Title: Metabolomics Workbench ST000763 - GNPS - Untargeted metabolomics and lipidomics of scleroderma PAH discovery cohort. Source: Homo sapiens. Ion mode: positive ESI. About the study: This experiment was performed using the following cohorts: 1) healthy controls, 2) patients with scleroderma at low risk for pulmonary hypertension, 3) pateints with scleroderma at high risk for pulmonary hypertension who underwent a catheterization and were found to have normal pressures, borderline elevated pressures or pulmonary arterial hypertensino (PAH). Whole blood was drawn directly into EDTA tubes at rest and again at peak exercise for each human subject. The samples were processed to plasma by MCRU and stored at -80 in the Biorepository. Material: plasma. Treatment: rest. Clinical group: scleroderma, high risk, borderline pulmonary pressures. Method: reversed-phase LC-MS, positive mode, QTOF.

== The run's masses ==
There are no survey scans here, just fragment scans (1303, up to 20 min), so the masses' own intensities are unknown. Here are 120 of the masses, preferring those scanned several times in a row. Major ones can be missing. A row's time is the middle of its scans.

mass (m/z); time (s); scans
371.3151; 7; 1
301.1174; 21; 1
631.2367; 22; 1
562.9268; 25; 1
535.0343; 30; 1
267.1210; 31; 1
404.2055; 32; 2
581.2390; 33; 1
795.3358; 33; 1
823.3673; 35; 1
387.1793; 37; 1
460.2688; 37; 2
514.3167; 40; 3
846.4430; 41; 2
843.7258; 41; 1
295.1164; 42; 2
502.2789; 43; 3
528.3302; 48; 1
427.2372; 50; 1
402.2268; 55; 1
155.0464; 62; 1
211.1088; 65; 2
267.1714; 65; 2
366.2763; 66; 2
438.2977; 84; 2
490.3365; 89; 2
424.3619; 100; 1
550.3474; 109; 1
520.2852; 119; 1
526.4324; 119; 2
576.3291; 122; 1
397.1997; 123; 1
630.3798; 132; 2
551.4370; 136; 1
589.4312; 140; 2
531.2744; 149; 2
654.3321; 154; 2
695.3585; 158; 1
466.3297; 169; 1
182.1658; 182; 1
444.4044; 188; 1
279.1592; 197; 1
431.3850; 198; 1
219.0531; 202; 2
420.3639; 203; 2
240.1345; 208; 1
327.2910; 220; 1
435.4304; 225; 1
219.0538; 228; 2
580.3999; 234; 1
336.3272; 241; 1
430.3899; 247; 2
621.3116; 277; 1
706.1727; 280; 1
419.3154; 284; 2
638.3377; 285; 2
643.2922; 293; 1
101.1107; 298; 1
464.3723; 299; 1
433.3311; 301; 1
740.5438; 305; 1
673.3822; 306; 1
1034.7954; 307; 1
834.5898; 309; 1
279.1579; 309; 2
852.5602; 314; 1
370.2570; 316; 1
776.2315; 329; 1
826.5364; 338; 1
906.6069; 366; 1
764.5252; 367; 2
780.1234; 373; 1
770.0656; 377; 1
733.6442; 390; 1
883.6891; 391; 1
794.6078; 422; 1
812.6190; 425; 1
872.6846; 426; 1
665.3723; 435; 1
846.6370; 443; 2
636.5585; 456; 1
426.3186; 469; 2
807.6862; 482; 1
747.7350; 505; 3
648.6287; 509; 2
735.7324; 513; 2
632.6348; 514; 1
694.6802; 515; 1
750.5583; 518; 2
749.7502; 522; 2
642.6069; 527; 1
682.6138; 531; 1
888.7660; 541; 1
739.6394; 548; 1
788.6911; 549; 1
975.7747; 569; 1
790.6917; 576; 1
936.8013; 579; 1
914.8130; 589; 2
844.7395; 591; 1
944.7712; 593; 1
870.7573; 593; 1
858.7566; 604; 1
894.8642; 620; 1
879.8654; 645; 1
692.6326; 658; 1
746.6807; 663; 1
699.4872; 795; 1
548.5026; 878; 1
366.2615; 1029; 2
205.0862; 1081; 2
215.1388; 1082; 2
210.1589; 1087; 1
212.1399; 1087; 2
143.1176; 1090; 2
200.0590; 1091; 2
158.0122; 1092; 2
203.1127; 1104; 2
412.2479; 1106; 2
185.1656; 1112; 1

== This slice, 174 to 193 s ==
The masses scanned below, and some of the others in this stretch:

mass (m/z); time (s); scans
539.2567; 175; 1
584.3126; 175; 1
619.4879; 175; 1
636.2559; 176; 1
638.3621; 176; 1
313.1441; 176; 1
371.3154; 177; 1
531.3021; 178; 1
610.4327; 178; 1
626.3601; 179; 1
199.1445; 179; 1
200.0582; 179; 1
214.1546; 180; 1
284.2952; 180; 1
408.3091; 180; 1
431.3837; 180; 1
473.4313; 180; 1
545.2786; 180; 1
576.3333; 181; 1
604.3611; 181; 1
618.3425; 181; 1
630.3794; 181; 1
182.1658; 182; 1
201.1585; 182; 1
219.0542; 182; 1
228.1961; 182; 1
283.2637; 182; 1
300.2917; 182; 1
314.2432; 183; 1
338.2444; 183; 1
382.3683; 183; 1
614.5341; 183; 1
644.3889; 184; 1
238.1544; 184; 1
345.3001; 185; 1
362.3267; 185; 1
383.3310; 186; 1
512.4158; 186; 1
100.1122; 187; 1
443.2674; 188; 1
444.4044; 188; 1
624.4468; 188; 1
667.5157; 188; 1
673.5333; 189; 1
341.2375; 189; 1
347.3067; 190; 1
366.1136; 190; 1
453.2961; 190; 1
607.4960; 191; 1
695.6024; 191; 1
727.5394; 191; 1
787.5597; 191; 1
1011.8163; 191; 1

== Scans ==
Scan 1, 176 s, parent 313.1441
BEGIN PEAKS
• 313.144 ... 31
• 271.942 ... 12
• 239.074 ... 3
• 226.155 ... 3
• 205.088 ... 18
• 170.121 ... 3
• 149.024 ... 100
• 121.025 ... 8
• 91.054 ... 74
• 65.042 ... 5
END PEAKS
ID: [M+H]+ of C19H20O4; probably Benzyl butyl phthalate, CCCCOC(=O)c1ccccc1C(=O)OCc1ccccc1 or a near isomer. Class: Benzene and substituted derivatives. A better scan would help confirm this.
Annotated peaks: 313.144 C19H21O4+ precursor; 149.024 C8H5O3+; 91.054 C7H7+

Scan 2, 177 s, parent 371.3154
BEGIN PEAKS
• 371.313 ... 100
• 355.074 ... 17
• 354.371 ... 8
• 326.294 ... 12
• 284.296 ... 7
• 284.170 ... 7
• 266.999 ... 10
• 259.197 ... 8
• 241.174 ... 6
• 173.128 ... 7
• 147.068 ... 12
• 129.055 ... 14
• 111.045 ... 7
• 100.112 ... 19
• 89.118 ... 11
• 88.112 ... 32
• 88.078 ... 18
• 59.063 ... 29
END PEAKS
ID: Ion formula C22H43O4+; adduct and structure open. A better scan would help confirm this.

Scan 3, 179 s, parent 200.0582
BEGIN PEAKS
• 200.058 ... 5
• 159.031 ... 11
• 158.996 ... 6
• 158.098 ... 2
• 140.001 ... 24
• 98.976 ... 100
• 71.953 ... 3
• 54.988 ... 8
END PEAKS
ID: Probably not a sample metabolite as such: calcium adduct ion, CaC7H14NO3+.

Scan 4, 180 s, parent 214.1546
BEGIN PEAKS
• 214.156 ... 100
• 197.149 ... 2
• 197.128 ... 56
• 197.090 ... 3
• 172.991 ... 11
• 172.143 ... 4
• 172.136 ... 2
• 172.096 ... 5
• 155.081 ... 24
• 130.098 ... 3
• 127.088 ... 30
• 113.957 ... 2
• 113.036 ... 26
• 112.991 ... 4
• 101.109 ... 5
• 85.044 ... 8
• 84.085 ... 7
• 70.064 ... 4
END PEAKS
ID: Tentative composition C10H20N3O2+. A better scan would help confirm this.
Annotated peaks: 214.156 C10H20N3O2+ precursor; 197.128 C10H17N2O2+ (NH3 lost); 155.081 C7H11N2O2+ (C3H9N lost); 130.098 C5H12N3O+ (C5H8O lost); 127.088 C6H11N2O+ (C4H9NO lost)

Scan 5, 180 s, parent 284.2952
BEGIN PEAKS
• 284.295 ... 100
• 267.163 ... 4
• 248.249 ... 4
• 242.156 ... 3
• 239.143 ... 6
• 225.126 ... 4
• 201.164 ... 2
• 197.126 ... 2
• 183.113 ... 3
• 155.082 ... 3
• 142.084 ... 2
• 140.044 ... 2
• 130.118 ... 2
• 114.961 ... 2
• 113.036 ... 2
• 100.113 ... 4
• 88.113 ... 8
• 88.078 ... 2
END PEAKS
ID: Ion formula C18H38NO+; adduct and structure open.

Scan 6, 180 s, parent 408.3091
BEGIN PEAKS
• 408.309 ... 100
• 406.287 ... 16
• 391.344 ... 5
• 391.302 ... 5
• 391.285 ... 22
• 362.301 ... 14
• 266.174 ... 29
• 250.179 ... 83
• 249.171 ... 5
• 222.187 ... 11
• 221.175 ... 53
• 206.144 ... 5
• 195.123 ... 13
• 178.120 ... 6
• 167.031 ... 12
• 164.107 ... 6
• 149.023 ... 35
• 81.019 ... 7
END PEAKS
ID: Ion formula C24H42NO4+; adduct and structure open. Class: Benzene and substituted derivatives. A better scan would help confirm this.
Annotated peaks: 408.309 C24H42NO4+ precursor; 391.285 C24H39O4+ (NH3 lost); 266.174 C15H24NO3+; 250.179 C15H24NO2+; 222.187 C14H24NO+; 221.175 C11H25O4+; 164.107 C10H14NO+; 149.023 C8H5O3+

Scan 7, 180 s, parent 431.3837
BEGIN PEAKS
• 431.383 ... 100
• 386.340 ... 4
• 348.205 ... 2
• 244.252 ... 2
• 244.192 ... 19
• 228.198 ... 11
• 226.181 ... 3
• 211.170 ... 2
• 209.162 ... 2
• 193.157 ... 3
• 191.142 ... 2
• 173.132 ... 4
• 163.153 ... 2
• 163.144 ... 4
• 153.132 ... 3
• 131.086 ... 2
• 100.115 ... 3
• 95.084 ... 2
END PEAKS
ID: Low-mass fragments fit 173.132 C13H17+, 163.144 C7H19N2O2+, 131.086 C10H11+. Formula: undetermined. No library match.

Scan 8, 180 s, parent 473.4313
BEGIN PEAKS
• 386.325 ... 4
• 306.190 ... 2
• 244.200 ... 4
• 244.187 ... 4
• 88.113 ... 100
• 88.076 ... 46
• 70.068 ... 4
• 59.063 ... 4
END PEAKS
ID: Low-mass fragments fit 88.113 C5H14N+, 88.076 C4H10NO+. Formula candidates: C27H57N2O4+ 0.22. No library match.

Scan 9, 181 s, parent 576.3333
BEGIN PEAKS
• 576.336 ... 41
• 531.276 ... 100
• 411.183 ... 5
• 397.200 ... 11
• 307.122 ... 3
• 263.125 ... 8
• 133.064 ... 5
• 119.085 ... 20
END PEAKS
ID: Mass differences fit C2H7N to 531.276. Low-mass fragments fit 119.085 C9H11+. Formula: undetermined. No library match.

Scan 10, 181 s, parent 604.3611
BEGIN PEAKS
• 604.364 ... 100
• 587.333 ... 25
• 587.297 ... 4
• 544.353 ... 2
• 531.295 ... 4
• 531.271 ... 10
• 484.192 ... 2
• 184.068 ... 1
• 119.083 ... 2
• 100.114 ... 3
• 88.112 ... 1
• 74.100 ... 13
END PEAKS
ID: Mass differences fit NH3 to 587.333. Low-mass fragments fit 88.112 C5H14N+. Formula: undetermined. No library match.

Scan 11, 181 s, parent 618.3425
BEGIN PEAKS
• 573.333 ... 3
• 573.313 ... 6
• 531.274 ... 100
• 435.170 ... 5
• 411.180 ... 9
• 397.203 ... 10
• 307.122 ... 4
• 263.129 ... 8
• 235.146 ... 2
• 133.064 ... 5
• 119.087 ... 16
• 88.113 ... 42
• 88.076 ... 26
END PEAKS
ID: Low-mass fragments fit 119.087 C9H11+, 88.076 C4H10NO+. Formula: undetermined. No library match.

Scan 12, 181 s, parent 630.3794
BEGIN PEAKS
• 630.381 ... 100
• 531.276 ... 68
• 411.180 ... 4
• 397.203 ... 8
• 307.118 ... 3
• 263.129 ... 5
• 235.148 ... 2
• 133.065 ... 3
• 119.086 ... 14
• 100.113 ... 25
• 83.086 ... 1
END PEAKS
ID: Low-mass fragments fit 119.086 C9H11+, 100.113 C6H14N+. Formula candidates: C39H52NO6+ 0.19. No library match.

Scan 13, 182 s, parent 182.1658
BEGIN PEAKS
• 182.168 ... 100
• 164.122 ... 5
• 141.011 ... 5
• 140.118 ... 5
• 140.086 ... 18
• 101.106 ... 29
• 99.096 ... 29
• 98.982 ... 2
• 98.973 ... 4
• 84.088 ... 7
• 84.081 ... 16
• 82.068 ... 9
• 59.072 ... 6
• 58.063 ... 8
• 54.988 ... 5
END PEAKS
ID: Mass differences fit C3H6 to 140.118. Low-mass fragments fit 140.118 C7H14N3+, 84.081 C5H10N+. Commonly read as 84.081 (lysine or pipecolate immonium), though other structures fit. Formula: undetermined. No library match.

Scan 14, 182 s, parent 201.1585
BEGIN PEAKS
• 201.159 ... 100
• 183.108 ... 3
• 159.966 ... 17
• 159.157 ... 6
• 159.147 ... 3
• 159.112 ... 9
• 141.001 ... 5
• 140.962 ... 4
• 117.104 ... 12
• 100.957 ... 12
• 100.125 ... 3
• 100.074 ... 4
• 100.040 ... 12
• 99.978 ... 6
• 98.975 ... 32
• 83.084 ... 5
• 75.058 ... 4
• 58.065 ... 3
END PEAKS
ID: Tentative composition C10H21N2O2+. The call may need more than this one scan.

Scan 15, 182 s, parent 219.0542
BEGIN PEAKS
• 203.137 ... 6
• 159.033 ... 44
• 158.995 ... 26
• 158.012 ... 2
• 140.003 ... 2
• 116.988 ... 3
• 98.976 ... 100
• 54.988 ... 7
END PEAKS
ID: Reads as metal adduct ion.

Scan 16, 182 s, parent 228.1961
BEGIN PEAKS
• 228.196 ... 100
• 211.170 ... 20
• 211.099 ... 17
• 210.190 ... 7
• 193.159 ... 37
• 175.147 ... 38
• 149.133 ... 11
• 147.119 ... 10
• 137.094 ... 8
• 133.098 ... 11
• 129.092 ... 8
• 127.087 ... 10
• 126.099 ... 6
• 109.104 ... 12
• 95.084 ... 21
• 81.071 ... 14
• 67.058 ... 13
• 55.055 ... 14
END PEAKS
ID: Ion formula C13H26NO2+; adduct and structure open. A better scan would help confirm this.

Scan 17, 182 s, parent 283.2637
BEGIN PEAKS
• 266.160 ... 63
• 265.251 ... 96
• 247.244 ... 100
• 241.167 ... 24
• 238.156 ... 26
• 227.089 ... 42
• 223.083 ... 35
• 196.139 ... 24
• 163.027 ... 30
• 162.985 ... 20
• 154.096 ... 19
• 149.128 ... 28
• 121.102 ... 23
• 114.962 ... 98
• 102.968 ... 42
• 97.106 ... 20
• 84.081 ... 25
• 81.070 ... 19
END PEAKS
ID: Mass differences fit 2 H2O to 247.244. Low-mass fragments fit 81.070 C6H9+. Formula: undetermined. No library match.

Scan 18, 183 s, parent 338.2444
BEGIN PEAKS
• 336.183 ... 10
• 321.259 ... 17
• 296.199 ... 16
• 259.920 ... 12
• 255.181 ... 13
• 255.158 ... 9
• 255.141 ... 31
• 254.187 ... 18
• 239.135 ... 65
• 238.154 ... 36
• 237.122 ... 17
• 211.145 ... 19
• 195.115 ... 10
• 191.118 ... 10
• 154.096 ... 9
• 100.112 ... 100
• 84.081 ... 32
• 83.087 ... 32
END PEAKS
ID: Low-mass fragments fit 100.112 C6H14N+, 84.081 C5H10N+. Commonly read as 84.081 (lysine or pipecolate immonium), though other structures fit. Formula: undetermined. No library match.

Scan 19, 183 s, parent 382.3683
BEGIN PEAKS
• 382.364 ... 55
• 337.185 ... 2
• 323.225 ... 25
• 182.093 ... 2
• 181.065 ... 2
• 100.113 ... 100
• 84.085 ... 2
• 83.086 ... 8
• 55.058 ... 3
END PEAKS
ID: Formula candidates: C24H48NO2+ 0.78. If right, neutral C24H47NO2, [M+H]+. Assuming C24H48NO2+: assigned product ions: 100.113 C6H14N+, 83.086 C6H11+. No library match.

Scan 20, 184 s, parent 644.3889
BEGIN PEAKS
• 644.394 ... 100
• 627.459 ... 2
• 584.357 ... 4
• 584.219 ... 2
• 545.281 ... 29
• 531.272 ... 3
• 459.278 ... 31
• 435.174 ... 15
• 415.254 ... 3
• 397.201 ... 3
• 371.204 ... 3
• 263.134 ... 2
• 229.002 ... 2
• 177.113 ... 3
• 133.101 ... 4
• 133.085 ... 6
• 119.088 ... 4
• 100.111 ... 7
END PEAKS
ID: Low-mass fragments fit 133.101 C10H13+, 100.111 C6H14N+. Formula: undetermined. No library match.

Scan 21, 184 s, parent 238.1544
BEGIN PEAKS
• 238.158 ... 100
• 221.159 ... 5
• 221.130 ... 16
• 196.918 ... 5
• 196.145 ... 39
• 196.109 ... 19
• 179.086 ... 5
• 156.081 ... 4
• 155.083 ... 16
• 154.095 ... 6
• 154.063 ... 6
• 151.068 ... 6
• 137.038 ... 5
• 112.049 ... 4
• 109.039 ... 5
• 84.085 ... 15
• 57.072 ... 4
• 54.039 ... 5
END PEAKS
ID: Formula candidates: C12H20N3O2+ 0.83. If right, neutral C12H19N3O2, [M+H]+. Assuming C12H20N3O2+: assigned ions: 221.130 C12H17N2O2+, 196.145 C10H18N3O+, 196.109 C9H14N3O2+, 156.081 C11H10N+, 155.083 C7H11N2O2+, 112.049 C4H6N3O+, 109.039 C5H5N2O+. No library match.

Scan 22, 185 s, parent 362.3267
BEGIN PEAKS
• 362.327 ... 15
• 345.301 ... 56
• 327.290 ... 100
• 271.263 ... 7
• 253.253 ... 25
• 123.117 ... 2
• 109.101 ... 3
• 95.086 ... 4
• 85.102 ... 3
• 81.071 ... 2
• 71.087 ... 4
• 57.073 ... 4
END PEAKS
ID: Probably MG 17:0, C20H40O4, as [M+NH4]+.
Annotated peaks: 362.327 C20H44NO4+ precursor; 345.301 C20H41O4+ (NH3 lost); 327.290 C20H39O3+ (H2O + NH3 lost); 271.263 C17H35O2+ (C3H9NO2 lost); 253.253 C17H33O+

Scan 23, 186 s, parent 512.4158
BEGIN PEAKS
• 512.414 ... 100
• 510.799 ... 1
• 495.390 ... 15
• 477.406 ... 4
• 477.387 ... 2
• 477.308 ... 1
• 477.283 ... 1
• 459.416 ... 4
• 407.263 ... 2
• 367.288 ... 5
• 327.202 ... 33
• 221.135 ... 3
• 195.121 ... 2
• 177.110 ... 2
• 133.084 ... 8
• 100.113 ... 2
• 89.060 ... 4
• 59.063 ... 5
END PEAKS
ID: Ion C26H58NO8+, likely [M+NH4]+ of C26H54O8; structure open. A better scan would help confirm this.
Candidates for C26H54O8 [M+NH4]+, with the chance of each: 25% Dodecylheptaglycol, CCCCCCCCCCCCOCCOCCOCCOCCOCCOCCOCCO; 3% CCCCCCOCCOCCOCCOCCOCCOCCOCCOCCCCCC; 72% none of these
Annotated peaks: 512.414 C26H58NO8+ precursor; 495.390 C26H55O8+ (NH3 lost); 327.202 C14H31O8+; 195.121 C8H19O5+; 89.060 C4H9O2+

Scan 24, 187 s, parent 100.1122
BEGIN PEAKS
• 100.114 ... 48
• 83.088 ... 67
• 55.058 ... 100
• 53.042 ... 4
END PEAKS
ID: Tentative composition C6H14N+. A better scan would help confirm this.

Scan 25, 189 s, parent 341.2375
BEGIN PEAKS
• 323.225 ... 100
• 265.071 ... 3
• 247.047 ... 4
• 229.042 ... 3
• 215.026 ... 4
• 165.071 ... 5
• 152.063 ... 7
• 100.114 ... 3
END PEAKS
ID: Probably not a sample metabolite as such: calcium adduct ion, CaC18H37O3+.

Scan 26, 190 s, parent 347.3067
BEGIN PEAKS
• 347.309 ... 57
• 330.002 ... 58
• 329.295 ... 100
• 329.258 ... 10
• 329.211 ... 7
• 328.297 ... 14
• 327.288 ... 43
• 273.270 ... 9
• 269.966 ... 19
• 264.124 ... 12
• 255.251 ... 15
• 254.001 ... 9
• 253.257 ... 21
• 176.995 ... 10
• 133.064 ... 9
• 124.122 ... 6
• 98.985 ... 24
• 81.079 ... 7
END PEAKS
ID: Ion formula C20H41O4+; adduct and structure open. What was isolated is the M+2 isotope of that ion.

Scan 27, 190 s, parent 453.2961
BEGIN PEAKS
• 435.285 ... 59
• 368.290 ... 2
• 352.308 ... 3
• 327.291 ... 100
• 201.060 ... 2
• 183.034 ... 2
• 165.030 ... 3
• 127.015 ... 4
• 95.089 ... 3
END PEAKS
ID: Ion C22H46O7P+, likely [M+H]+ of C22H45O7P; structure open.
Candidates for C22H45O7P [M+H]+, with the chance of each: 15% CCCCCCCCCCCCCCCCC(=O)OCC(O)COP(=O)(OC)OC (in silico); 85% none of these
Annotated peaks: 435.285 C22H44O6P+ (H2O lost); 327.291 C20H39O3+

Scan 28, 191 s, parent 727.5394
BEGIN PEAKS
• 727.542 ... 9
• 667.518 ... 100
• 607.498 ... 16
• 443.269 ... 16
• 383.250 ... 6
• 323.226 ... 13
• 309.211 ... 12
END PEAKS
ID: Mass differences fit C2H4O2 to 667.518. Formula candidates: C40H76N2O7P+ 0.23. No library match.

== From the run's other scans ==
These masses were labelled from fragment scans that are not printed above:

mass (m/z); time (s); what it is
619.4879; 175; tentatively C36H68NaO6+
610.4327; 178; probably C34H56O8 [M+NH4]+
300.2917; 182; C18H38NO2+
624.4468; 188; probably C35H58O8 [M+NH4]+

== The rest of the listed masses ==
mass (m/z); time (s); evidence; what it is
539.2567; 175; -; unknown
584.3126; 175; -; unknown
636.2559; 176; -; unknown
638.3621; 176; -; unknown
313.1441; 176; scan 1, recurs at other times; likely Benzyl butyl phthalate or an isomer, C19H20O4 [M+H]+, usually a lab contaminant (perhaps background, or a peak's tail)
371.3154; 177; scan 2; probably C22H43O4+
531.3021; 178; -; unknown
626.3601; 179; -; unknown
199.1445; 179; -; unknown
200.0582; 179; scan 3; probably a calcium adduct ion
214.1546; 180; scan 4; tentatively C10H20N3O2+
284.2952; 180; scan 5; probably C18H38NO+
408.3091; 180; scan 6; probably C24H42NO4+
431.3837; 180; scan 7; unknown
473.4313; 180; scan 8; unknown
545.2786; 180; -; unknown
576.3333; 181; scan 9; unknown
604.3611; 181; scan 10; unknown
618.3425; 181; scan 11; unknown
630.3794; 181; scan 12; unknown
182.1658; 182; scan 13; unknown
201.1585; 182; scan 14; tentatively C10H21N2O2+
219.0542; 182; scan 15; probably a metal adduct ion
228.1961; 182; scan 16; probably C13H26NO2+
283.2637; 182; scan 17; unknown
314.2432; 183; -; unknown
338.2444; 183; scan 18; unknown
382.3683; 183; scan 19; unknown
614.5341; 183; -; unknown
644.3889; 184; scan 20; unknown
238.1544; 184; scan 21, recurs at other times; unknown (perhaps background, or a peak's tail)
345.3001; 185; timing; probably [M+H]+ of the molecule that gives 362.3267 (likely MG 17:0)
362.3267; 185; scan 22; likely MG 17:0, C20H40O4 [M+NH4]+
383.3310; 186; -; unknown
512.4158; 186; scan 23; probably C26H54O8 [M+NH4]+
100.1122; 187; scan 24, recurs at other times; tentatively C6H14N+ (perhaps background, or a peak's tail)
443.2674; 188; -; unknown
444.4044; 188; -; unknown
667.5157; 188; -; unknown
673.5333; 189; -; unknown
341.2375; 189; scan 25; probably a calcium adduct ion
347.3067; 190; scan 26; perhaps an isotope peak of C20H41O4+
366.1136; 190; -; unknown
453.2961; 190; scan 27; probably C22H45O7P [M+H]+
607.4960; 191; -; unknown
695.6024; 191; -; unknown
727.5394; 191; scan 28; unknown
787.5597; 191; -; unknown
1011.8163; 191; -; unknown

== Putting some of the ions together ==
- At 185 s, 2 masses probably come from one molecule, likely MG 17:0 (C20H40O4): 362.3267 [M+NH4]+ and 345.3001 [M+H]+.